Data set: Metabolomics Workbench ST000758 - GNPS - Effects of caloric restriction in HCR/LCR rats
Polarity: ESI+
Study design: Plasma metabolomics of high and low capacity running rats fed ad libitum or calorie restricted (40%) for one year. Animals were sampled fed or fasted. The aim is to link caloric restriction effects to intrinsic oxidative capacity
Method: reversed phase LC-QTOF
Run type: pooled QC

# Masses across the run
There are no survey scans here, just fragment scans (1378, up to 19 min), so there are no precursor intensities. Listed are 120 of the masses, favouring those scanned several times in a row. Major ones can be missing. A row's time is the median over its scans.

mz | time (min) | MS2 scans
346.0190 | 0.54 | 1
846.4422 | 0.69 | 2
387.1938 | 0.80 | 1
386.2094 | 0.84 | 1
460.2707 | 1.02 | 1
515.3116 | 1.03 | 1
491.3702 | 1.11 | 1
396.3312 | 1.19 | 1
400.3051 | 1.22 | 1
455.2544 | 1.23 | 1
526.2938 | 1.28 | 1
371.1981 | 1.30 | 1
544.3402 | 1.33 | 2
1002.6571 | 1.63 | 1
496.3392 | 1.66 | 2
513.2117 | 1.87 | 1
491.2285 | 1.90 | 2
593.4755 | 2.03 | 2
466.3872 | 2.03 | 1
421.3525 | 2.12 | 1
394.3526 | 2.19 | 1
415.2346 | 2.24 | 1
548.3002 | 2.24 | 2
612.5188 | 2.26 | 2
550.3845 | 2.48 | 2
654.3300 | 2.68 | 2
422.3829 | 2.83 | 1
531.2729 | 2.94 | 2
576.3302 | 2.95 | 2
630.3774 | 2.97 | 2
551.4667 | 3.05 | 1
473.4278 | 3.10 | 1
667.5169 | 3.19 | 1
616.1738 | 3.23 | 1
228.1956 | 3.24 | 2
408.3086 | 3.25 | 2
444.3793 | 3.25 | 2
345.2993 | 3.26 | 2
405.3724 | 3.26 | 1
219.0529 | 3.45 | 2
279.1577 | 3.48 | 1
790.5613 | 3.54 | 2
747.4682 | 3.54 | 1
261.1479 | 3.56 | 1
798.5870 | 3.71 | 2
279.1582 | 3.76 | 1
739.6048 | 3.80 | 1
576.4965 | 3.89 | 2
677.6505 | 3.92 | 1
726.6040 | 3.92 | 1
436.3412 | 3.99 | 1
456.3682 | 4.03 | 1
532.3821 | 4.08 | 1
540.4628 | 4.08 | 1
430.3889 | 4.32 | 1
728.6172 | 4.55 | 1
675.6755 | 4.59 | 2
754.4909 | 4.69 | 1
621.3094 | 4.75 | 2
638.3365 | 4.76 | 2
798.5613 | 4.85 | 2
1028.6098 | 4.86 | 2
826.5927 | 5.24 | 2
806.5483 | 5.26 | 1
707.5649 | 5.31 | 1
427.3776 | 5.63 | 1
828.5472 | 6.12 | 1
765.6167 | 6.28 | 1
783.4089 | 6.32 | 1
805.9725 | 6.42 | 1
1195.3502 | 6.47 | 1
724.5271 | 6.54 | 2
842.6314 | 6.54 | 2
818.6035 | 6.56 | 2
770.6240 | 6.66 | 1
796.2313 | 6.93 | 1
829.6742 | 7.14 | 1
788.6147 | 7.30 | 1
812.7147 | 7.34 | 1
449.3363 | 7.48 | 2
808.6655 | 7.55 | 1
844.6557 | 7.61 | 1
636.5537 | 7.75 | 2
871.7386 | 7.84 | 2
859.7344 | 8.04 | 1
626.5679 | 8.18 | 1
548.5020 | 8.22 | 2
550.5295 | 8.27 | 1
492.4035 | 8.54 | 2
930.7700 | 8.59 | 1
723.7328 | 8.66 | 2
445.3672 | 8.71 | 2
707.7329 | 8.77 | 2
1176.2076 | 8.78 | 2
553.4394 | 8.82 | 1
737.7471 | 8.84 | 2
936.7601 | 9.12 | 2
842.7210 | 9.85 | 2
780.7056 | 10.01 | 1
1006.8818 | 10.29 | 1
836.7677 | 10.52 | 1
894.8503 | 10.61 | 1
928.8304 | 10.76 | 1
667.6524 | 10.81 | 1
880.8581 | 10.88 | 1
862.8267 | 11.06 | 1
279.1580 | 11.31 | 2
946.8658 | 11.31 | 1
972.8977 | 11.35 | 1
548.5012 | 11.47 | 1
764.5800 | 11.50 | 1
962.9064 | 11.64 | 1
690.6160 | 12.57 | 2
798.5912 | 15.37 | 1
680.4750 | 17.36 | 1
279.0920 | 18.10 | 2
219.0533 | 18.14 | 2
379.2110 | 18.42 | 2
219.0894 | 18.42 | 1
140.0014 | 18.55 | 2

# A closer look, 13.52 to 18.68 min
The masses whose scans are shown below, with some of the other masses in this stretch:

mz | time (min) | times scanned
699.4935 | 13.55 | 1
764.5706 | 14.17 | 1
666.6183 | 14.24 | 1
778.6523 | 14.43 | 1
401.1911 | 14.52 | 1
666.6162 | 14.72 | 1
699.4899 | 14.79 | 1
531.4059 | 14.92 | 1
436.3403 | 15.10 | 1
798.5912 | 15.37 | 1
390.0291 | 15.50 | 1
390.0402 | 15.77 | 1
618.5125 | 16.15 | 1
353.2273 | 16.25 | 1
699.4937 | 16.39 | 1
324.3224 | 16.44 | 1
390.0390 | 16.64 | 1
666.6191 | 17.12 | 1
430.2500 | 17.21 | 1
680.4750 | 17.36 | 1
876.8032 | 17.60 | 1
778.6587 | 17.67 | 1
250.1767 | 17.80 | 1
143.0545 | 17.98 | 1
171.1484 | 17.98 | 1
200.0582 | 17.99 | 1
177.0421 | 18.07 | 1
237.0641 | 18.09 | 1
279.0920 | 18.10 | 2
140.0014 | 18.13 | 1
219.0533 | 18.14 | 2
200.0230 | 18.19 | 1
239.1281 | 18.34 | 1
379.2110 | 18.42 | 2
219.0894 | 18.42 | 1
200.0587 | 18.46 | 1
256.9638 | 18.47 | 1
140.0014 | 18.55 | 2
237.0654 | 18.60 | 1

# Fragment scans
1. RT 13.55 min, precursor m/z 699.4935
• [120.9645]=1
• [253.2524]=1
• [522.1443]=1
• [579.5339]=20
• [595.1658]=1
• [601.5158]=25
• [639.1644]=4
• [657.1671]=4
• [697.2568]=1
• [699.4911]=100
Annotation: C37H73NaO8P+; most likely C37H73O8P as [M+Na]+. No structure assigned. Confidence 0.81.
Annotated peaks:
  699.4911: C37H73NaO8P+ precursor
  601.5158: C37H70NaO4+ (H3PO4 lost)
  579.5339: C35H72NaO4+

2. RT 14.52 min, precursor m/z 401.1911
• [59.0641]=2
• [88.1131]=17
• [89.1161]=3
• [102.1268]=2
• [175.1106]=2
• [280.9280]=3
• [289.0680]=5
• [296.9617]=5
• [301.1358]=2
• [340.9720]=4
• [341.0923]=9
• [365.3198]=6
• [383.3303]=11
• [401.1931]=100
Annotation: By mass alone: 102.1268 C6H16N+, 88.1131 C5H14N+.

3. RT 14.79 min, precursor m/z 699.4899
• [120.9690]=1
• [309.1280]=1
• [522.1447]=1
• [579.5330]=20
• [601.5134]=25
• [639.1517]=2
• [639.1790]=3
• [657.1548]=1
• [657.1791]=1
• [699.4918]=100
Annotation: C37H73NaO8P+; most likely C37H73O8P as [M+Na]+. No structure assigned. Confidence 0.77.
Annotated peaks:
  699.4918: C37H73NaO8P+ precursor
  601.5134: C37H70NaO4+ (H3PO4 lost)
  579.5330: C35H72NaO4+

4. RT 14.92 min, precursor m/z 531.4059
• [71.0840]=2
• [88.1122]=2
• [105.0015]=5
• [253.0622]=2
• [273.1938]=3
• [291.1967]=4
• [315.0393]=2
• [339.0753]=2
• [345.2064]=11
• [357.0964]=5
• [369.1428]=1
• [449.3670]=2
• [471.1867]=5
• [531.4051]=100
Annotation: Ion formula probably C30H59O5S+.

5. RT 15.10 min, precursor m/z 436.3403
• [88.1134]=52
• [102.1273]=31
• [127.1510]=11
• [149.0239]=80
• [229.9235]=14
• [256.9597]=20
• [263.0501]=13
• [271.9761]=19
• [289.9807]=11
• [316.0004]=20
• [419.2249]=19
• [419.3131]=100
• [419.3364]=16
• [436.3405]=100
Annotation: Ion formula probably C26H46NO4+. This spectrum alone may not be enough to confirm it.

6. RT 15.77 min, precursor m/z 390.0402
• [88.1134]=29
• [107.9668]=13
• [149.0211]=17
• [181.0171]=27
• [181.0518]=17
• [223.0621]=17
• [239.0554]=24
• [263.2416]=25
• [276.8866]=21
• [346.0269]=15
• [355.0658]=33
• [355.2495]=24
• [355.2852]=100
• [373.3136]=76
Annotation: No confident match or formula.

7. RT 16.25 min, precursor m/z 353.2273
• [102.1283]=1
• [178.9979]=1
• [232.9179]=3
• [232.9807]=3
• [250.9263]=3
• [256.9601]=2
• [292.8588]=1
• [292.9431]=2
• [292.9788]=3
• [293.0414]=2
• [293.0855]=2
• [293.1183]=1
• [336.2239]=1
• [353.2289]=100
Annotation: By mass alone: 102.1283 C6H16N+.

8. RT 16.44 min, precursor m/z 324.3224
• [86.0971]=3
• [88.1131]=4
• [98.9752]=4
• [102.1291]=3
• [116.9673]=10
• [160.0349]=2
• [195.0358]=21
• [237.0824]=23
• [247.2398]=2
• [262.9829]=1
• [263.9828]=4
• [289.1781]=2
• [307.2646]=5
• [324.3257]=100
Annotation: By mass alone: 88.1131 C5H14N+, 86.0971 C5H12N+.

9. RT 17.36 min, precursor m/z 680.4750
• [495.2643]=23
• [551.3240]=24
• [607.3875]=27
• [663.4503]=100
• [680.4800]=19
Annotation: Likely Tris(2,4-di-tert-butylphenyl)phosphate, CC(C)(C)c1ccc(OP(=O)(Oc2ccc(C(C)(C)C)cc2C(C)(C)C)Oc2ccc(C(C)(C)C)cc2C(C)(C)C)c(C(C)(C)C)c1 or a close isomer (C42H63O4P, [M+NH4]+). Confidence 0.78.
Annotated peaks:
  680.4800: C42H67NO4P+ precursor
  663.4503: C42H64O4P+ (NH3 lost)
  607.3875: C38H56O4P+ (C4H11N lost)
  495.2643: C30H40O4P+
Structure candidates for C42H63O4P [M+NH4]+, most likely first:
  Tris(2,4-di-tert-butylphenyl)phosphate, CC(C)(C)c1ccc(OP(=O)(Oc2ccc(C(C)(C)C)cc2C(C)(C)C)Oc2ccc(C(C)(C)C)cc2C(C)(C)C)c(C(C)(C)C)c1 (0.36)
  tris(3,5-ditert-butylphenyl) phosphate, CC(C)(C)c1cc(OP(=O)(Oc2cc(C(C)(C)C)cc(C(C)(C)C)c2)Oc2cc(C(C)(C)C)cc(C(C)(C)C)c2)cc(C(C)(C)C)c1 (0.04)
  none of these (0.60)

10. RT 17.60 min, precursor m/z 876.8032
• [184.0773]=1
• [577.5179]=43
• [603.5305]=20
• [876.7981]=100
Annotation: Ion formula probably C55H106NO6+.
Annotated peaks:
  876.7981: C55H106NO6+ precursor
  577.5179: C37H69O4+

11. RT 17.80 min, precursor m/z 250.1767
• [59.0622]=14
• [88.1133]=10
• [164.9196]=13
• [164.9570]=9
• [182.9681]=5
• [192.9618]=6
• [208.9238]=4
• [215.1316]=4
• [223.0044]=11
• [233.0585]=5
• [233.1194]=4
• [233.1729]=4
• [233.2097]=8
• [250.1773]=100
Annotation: Unassigned.

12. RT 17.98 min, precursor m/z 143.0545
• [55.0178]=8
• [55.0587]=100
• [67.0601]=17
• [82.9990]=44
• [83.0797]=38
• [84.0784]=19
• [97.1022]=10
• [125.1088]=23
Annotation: By mass alone: 55.0178 C3H3O+.

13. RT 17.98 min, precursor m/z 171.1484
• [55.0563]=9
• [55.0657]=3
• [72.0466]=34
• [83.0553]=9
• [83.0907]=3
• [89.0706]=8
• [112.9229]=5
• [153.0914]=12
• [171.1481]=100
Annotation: Composition C9H19N2O+; not identified further. This scan alone may not settle the call.

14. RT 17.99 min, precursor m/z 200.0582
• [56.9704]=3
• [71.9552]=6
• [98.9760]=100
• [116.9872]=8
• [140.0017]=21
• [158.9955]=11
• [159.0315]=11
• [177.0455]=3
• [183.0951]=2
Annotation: Probably not a sample metabolite as such: calcium adduct ion, CaC7H14NO3+. Confidence 0.58.

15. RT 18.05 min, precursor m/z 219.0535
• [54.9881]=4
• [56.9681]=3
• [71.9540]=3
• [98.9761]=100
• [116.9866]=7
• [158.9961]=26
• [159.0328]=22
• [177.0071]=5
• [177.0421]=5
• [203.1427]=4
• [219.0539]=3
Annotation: Likely metal adduct ion. Confidence 0.60.

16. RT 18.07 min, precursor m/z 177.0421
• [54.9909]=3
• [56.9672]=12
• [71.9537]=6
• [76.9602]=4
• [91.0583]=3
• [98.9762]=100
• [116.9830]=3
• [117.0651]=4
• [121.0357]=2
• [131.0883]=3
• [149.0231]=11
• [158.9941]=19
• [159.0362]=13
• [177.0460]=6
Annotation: Likely metal adduct ion. Confidence 0.84.

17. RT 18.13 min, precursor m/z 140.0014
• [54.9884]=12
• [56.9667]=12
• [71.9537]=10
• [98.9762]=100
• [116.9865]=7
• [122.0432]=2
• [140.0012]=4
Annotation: Likely inorganic or metal-containing ion. Confidence 0.80.

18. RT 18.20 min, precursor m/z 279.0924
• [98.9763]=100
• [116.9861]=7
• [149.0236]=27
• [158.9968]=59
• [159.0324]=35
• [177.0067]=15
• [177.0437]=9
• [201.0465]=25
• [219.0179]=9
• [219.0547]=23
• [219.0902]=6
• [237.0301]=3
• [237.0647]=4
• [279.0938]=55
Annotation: Composition C18H16OP+; not identified further. Some main peaks are unassigned, so the spectrum may be mixed.

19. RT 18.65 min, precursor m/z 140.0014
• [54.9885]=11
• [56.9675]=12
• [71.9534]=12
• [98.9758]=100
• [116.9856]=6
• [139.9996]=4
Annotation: Likely inorganic or metal-containing ion. Confidence 0.80.

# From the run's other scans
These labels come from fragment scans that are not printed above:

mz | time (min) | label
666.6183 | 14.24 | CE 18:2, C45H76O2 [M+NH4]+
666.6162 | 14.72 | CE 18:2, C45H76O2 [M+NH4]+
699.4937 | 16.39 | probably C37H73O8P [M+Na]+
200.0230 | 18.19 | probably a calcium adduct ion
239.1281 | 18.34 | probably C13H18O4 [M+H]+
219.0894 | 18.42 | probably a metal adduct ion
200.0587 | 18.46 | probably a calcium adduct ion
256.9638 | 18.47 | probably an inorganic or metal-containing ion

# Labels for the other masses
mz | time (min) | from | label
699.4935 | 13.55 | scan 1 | probably C37H73O8P [M+Na]+
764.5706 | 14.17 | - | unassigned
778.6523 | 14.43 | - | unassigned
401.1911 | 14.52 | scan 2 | unassigned
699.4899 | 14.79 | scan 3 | probably C37H73O8P [M+Na]+
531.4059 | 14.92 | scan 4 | tentatively C30H59O5S+
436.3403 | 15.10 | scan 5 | tentatively C26H46NO4+
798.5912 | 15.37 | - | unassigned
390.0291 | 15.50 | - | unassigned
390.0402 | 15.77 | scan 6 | unassigned
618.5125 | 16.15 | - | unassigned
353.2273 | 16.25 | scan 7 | unassigned
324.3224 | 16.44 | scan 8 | unassigned
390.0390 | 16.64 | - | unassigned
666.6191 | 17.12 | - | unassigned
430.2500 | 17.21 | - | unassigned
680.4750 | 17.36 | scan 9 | likely Tris(2,4-di-tert-butylphenyl)phosphate or an isomer, C42H63O4P [M+NH4]+, usually a lab contaminant
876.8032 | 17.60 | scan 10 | tentatively C55H106NO6+
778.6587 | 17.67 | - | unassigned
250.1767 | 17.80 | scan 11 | unassigned
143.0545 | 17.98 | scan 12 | unassigned
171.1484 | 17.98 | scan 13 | probably C9H19N2O+
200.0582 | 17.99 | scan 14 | probably a calcium adduct ion
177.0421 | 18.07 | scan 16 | probably a metal adduct ion
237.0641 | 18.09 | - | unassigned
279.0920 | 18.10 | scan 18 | probably C18H16OP+ (the spectrum may be mixed)
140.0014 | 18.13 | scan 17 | probably an inorganic or metal-containing ion
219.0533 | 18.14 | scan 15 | probably a metal adduct ion
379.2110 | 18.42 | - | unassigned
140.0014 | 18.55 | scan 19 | probably an inorganic or metal-containing ion
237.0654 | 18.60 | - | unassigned